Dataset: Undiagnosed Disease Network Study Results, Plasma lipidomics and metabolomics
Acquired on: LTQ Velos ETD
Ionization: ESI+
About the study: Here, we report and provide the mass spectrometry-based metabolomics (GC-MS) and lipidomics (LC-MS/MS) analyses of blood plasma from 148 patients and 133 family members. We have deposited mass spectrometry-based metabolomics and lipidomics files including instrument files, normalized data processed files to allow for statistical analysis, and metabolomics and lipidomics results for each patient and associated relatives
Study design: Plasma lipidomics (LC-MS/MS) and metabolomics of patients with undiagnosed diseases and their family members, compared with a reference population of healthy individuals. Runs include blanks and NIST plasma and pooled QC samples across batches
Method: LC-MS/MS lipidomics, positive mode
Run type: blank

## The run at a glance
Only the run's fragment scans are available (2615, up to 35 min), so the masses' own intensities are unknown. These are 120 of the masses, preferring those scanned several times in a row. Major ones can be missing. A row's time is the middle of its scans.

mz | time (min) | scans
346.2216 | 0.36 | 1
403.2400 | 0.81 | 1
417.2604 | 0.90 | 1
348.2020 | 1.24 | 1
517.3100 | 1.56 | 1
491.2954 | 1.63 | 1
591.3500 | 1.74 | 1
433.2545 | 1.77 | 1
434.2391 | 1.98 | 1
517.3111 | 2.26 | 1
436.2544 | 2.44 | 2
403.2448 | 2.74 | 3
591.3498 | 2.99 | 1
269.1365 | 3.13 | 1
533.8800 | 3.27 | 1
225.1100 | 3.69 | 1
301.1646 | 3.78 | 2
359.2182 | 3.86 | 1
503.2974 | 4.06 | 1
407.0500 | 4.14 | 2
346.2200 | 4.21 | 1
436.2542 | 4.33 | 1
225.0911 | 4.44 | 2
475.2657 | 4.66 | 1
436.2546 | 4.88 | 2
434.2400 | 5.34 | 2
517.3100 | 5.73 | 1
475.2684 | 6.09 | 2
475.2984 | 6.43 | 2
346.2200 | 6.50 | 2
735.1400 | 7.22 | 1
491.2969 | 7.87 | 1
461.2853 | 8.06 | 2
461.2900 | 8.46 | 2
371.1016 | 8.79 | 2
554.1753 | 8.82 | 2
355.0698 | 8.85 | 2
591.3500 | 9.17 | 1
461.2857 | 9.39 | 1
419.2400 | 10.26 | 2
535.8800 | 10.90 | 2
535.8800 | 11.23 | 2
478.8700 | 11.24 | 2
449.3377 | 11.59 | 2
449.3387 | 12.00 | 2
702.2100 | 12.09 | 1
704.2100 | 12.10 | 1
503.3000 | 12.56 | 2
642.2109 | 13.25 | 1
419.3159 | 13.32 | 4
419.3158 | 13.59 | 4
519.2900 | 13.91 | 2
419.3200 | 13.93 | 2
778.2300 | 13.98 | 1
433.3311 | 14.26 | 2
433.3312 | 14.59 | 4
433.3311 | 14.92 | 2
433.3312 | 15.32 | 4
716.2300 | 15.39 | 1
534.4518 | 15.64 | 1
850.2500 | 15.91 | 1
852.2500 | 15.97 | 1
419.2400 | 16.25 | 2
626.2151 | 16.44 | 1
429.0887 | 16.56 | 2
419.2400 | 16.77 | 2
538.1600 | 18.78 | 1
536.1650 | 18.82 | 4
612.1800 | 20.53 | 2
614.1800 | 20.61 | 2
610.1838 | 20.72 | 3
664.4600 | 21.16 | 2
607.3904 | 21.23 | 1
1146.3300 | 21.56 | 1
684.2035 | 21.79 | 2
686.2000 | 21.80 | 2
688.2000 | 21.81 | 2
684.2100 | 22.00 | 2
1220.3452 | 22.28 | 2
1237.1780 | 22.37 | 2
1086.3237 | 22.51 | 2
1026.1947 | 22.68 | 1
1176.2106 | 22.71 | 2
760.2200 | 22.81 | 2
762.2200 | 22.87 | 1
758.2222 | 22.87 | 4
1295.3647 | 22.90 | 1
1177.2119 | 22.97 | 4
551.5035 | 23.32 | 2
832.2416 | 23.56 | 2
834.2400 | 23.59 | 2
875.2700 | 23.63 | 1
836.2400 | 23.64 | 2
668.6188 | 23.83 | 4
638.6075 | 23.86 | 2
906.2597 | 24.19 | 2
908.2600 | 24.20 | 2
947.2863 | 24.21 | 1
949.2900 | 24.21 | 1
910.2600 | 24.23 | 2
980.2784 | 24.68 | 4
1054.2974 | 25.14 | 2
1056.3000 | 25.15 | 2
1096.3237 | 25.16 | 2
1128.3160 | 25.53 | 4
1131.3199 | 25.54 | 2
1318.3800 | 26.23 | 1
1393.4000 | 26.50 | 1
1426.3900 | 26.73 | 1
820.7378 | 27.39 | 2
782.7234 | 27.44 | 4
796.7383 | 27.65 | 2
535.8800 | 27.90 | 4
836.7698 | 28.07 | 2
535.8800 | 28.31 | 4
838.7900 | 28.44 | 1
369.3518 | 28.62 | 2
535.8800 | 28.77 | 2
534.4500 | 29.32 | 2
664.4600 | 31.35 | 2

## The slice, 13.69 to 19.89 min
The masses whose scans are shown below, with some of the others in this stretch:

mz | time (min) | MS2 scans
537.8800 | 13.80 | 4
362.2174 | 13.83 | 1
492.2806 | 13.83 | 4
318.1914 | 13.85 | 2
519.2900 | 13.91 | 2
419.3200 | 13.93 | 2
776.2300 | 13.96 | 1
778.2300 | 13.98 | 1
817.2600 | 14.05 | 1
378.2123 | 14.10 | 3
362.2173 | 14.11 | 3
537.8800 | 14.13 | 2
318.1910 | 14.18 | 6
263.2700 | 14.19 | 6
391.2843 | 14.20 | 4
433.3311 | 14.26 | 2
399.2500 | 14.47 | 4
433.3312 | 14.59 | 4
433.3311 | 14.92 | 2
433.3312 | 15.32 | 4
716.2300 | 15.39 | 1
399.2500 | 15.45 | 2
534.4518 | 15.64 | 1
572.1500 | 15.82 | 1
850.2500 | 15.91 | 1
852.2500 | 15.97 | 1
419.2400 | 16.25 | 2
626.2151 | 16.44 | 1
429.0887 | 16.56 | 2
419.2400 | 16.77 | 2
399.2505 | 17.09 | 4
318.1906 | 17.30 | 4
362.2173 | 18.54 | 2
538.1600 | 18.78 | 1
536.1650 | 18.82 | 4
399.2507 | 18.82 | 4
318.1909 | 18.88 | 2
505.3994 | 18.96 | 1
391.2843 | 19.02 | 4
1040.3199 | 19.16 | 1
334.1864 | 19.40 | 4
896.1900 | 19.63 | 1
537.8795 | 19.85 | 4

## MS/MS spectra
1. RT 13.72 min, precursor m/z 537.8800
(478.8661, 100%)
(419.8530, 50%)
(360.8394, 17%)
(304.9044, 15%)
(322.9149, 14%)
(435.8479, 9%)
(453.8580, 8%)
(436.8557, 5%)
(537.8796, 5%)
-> Likely inorganic or metal-containing ion.

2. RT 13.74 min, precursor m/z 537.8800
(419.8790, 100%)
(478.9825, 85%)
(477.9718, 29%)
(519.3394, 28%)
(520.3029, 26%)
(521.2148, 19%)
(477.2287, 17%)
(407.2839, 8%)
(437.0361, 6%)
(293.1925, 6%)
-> Likely inorganic or metal-containing ion. This scan alone may not settle the call.

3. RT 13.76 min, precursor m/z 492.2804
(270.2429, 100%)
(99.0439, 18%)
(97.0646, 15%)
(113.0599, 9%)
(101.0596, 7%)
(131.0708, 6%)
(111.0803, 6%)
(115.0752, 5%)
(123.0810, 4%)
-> Small ions: 131.0708 C6H11O3+, 113.0599 C6H9O2+, 111.0803 C7H11O+, 101.0596 C5H9O2+, 99.0439 C5H7O2+, 97.0646 C6H9O+. Ranked ion formulas (unconfirmed): C23H42NO10+, score 0.33.

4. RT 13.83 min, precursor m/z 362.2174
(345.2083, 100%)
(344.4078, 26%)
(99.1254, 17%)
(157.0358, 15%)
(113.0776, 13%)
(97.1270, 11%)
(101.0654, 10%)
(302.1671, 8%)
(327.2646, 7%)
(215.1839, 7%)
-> Tentative composition C17H32NO7+. This scan alone may not settle the call.

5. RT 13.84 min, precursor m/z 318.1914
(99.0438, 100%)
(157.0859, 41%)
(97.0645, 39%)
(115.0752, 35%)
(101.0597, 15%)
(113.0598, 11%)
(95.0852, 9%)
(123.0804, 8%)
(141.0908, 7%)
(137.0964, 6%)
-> Likely formula C15H24O6 ([M+NH4]+, ion C15H28NO6+).
Candidates for C15H24O6 [M+NH4]+, with the chance of each: 11% CC=COC1C(C2COC(C)(C)O2)OC2OC(C)(C)OC21; 89% none of these
Assigned peaks: m/z 95.0852 C7H11+; m/z 97.0645 C6H9O+; m/z 99.0438 C5H7O2+; m/z 101.0597 C5H9O2+; m/z 113.0598 C6H9O2+; m/z 115.0752 C6H11O2+; m/z 123.0804 C8H11O+ loss of C7H17NO5; m/z 137.0964 C9H13O+ loss of C6H15NO5; m/z 141.0908 C8H13O2+ loss of C7H15NO4; m/z 157.0859 C8H13O3+ loss of C7H15NO3

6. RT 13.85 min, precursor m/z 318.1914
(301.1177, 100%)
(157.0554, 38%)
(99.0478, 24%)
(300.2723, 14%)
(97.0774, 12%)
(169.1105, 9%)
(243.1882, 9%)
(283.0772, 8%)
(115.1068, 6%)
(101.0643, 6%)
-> The ion is C15H28NO6+. This scan alone may not settle the call. Some main peaks are unassigned, so the spectrum may be mixed.

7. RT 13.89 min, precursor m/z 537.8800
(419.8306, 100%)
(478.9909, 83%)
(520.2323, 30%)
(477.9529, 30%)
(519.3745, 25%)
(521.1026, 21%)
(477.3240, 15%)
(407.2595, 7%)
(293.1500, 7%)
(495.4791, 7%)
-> Likely inorganic or metal-containing ion. This scan alone may not settle the call.

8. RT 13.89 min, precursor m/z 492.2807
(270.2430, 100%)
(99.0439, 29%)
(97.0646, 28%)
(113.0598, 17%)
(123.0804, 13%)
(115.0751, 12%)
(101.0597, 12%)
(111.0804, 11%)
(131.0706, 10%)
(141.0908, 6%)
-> Small ions: 141.0908 C8H13O2+, 131.0706 C6H11O3+, 123.0804 C8H11O+, 115.0751 C6H11O2+, 113.0598 C6H9O2+, 111.0804 C7H11O+, 101.0597 C5H9O2+, 99.0439 C5H7O2+, 97.0646 C6H9O+. Ranked ion formulas (unconfirmed): C23H42NO10+, score 0.20.

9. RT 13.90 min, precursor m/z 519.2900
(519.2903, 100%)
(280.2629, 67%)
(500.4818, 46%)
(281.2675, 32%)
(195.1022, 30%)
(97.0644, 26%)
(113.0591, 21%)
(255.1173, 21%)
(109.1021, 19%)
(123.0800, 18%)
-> Small ions: 97.0644 C6H9O+.

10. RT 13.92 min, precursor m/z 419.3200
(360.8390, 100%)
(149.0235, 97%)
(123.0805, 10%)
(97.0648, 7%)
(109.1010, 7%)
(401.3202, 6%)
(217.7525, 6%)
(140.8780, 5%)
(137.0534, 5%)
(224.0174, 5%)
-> Small ions: 123.0805 C8H11O+, 109.1010 C8H13+, 97.0648 C6H9O+.

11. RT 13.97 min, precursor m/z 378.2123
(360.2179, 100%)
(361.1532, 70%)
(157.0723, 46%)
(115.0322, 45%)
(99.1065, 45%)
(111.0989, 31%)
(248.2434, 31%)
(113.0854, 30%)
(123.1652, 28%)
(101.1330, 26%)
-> Not annotated.

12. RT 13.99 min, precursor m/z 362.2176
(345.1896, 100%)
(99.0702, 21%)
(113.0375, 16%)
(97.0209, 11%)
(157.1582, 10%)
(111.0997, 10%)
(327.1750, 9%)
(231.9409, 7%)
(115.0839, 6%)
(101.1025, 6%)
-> Tentative composition C17H32NO7+. This scan alone may not settle the call.

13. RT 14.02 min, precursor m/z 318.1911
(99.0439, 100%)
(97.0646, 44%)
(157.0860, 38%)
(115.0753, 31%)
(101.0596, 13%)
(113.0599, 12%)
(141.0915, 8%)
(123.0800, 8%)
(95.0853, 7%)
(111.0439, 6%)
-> Likely formula C15H24O6 ([M+NH4]+, ion C15H28NO6+).
Candidates for C15H24O6 [M+NH4]+, with the chance of each: 11% CC=COC1C(C2COC(C)(C)O2)OC2OC(C)(C)OC21; 89% none of these
Assigned peaks: m/z 95.0853 C7H11+; m/z 97.0646 C6H9O+; m/z 99.0439 C5H7O2+; m/z 101.0596 C5H9O2+; m/z 111.0439 C6H7O2+; m/z 113.0599 C6H9O2+; m/z 115.0753 C6H11O2+; m/z 123.0800 C8H11O+ loss of C7H17NO5; m/z 141.0915 C8H13O2+ loss of C7H15NO4; m/z 157.0860 C8H13O3+ loss of C7H15NO3

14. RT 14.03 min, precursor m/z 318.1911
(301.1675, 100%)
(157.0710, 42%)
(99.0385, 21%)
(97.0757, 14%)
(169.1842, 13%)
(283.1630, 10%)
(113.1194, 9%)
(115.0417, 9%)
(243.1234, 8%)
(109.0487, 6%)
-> Tentative composition C15H28NO6+. This scan alone may not settle the call.

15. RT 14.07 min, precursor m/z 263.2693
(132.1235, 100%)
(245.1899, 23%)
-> Tentative composition C14H35N2O2+. This scan alone may not settle the call. Some main peaks are unassigned, so the spectrum may be mixed.

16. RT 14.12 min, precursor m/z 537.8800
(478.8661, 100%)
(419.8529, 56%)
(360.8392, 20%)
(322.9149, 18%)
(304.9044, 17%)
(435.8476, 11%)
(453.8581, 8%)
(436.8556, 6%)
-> Likely inorganic or metal-containing ion.

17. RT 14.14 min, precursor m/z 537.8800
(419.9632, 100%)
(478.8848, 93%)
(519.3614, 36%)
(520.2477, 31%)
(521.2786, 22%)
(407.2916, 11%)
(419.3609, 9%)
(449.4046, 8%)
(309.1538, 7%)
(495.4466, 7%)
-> Likely inorganic or metal-containing ion. This scan alone may not settle the call.

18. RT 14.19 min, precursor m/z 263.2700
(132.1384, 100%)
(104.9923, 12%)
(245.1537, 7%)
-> Tentative composition C14H35N2O2+.
Assigned peaks: m/z 132.1384 C7H18NO+ loss of C7H17NO

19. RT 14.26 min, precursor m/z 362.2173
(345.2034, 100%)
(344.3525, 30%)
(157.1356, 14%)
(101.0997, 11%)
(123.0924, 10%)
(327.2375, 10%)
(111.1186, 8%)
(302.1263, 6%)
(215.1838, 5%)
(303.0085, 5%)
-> The ion is C17H32NO7+. This scan alone may not settle the call.

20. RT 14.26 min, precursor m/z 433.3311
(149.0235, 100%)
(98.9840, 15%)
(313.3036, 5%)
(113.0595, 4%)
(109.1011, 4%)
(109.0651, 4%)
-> Tentative composition C27H45O4+. This scan alone may not settle the call.
Assigned peaks: m/z 109.0651 C7H9O+; m/z 109.1011 C8H13+; m/z 113.0595 C6H9O2+; m/z 149.0235 C8H5O3+

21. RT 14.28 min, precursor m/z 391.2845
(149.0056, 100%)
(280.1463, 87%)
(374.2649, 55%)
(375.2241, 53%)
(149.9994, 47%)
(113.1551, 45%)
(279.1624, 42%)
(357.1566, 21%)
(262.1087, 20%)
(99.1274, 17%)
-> Tentative composition C24H39O4+. This scan alone may not settle the call. Some main peaks are unassigned, so the spectrum may be mixed.

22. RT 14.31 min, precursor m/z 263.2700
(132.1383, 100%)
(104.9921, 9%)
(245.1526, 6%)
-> Tentative composition C14H35N2O2+.
Assigned peaks: m/z 132.1383 C7H18NO+ loss of C7H17NO

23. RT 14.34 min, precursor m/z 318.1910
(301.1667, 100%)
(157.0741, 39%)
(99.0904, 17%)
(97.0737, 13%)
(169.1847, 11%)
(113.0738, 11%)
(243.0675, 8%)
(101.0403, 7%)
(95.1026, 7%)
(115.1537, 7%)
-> Tentative composition C15H28NO6+. This scan alone may not settle the call.

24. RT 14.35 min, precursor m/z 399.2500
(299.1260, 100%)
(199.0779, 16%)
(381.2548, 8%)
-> [M+H]+ of C18H39O7P; best candidate, uncertain: Tri(butoxyethyl)phosphate, CCCCOCCOP(=O)(OCCOCCCC)OCCOCCCC.
Candidates for C18H39O7P [M+H]+, with the chance of each: 55% Tri(butoxyethyl)phosphate, CCCCOCCOP(=O)(OCCOCCCC)OCCOCCCC; 45% none of these
Assigned peaks: m/z 299.1260 C11H24O7P+ loss of C7H16

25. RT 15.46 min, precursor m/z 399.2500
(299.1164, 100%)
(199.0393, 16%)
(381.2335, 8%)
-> The ion is C18H40O7P+. This scan alone may not settle the call. Some main peaks are unassigned, so the spectrum may be mixed.

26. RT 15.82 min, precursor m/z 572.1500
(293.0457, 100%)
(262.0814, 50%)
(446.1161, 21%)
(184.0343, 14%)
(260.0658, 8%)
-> Tentative composition C36H30NS3+.
Candidates for C36H26S3 [M+NH4]+, with the chance of each: 48% c1ccc(Sc2ccc(-c3ccc(Sc4ccc(-c5ccc(Sc6ccccc6)cc5)cc4)cc3)cc2)cc1; 52% none of these
Assigned peaks: m/z 184.0343 C12H8S+•; m/z 262.0814 C18H14S+•; m/z 293.0457 C18H13S2+; m/z 446.1161 C30H22S2+•

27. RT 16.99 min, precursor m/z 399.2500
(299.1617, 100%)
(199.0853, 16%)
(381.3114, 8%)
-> Likely Tri(butoxyethyl)phosphate, CCCCOCCOP(=O)(OCCOCCCC)OCCOCCCC (C18H39O7P, [M+H]+). This scan alone may not settle the call.
Candidates for C18H39O7P [M+H]+, with the chance of each: 85% Tri(butoxyethyl)phosphate, CCCCOCCOP(=O)(OCCOCCCC)OCCOCCCC; 15% none of these
Assigned peaks: m/z 299.1617 C12H28O6P+ (piece *OP(=O)(OCCOCCCC)OCCOCCCC)

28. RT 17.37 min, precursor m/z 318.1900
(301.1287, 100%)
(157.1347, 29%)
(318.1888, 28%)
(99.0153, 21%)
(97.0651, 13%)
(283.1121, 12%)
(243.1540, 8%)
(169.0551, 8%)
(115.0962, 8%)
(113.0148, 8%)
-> The ion is C15H28NO6+. This scan alone may not settle the call. Some main peaks are unassigned, so the spectrum may be mixed.

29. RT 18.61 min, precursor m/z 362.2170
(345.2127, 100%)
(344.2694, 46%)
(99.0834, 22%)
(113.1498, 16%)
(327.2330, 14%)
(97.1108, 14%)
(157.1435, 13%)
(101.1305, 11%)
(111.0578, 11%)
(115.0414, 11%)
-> The ion is C17H32NO7+. This scan alone may not settle the call.

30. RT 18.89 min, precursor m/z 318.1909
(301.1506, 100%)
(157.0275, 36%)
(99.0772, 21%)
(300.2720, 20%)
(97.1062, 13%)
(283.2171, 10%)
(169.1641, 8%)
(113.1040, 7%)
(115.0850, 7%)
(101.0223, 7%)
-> The ion is C15H28NO6+. This scan alone may not settle the call.

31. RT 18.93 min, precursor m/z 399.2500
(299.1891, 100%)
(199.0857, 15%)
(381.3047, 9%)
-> The ion is C18H40O7P+. This scan alone may not settle the call. Some main peaks are unassigned, so the spectrum may be mixed.

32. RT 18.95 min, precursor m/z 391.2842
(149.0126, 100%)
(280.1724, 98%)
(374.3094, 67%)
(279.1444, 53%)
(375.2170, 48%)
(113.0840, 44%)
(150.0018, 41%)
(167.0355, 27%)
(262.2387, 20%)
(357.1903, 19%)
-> The ion is C24H39O4+. This scan alone may not settle the call. Some main peaks are unassigned, so the spectrum may be mixed.

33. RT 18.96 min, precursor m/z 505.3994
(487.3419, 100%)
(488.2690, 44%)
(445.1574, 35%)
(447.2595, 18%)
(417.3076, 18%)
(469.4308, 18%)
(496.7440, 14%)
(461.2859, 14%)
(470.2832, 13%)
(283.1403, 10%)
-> Likely siloxane background ion. This scan alone may not settle the call.

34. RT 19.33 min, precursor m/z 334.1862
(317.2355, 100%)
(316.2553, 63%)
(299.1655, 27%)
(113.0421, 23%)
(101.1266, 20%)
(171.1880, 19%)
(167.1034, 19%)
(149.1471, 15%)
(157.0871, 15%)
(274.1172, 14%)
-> Not annotated.

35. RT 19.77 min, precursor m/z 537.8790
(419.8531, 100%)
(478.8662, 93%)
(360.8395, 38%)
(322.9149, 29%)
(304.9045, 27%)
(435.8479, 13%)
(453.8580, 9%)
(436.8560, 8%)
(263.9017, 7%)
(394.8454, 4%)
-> Likely inorganic or metal-containing ion.

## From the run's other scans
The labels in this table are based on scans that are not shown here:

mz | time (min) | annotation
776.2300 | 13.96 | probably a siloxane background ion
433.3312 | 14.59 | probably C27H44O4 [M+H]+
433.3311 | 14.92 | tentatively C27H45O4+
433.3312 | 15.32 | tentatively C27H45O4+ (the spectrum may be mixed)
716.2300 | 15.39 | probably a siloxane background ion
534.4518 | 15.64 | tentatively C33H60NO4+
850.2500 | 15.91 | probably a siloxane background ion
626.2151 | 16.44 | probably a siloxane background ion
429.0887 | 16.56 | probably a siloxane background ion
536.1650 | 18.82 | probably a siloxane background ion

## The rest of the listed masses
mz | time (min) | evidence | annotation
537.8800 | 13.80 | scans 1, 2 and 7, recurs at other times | probably an inorganic or metal-containing ion (perhaps background, or a peak's tail)
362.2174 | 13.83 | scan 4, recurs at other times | tentatively C17H32NO7+ (perhaps background, or a peak's tail)
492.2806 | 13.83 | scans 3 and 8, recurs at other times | no label (perhaps background, or a peak's tail)
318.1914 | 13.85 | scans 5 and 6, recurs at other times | probably C15H24O6 [M+NH4]+ (perhaps background, or a peak's tail)
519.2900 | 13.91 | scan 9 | no label
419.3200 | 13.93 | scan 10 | no label
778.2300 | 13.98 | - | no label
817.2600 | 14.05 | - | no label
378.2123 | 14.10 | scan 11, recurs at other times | no label (perhaps background, or a peak's tail)
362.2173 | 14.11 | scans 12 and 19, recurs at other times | tentatively C17H32NO7+ (perhaps background, or a peak's tail)
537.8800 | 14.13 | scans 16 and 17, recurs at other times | probably an inorganic or metal-containing ion (perhaps background, or a peak's tail)
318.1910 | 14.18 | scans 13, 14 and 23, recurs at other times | probably C15H24O6 [M+NH4]+ (perhaps background, or a peak's tail)
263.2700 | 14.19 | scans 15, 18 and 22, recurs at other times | tentatively C14H35N2O2+ (the spectrum may be mixed) (perhaps background, or a peak's tail)
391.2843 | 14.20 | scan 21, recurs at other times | tentatively C24H39O4+ (the spectrum may be mixed) (perhaps background, or a peak's tail)
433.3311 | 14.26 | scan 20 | tentatively C27H45O4+
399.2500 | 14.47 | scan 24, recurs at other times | tentatively Tri(butoxyethyl)phosphate, C18H39O7P [M+H]+, usually a lab contaminant (perhaps background, or a peak's tail)
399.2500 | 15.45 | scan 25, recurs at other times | probably C18H40O7P+ (the spectrum may be mixed) (perhaps background, or a peak's tail)
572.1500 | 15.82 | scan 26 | tentatively C36H30NS3+
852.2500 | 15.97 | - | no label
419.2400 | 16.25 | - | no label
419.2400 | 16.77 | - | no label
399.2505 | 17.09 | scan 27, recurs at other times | likely Tri(butoxyethyl)phosphate, C18H39O7P [M+H]+, usually a lab contaminant (perhaps background, or a peak's tail)
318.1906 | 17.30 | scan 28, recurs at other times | probably C15H28NO6+ (the spectrum may be mixed) (perhaps background, or a peak's tail)
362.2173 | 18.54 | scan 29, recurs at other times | probably C17H32NO7+ (perhaps background, or a peak's tail)
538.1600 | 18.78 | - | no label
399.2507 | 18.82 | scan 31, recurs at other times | probably C18H40O7P+ (the spectrum may be mixed) (perhaps background, or a peak's tail)
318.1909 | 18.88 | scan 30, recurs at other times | probably C15H28NO6+ (perhaps background, or a peak's tail)
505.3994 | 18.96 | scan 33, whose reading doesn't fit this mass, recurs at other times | no label (perhaps background, or a peak's tail)
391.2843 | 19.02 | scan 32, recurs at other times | probably C24H39O4+ (the spectrum may be mixed) (perhaps background, or a peak's tail)
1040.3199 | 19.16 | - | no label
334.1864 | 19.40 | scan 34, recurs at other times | no label (perhaps background, or a peak's tail)
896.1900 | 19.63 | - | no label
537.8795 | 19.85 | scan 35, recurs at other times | probably an inorganic or metal-containing ion (perhaps background, or a peak's tail)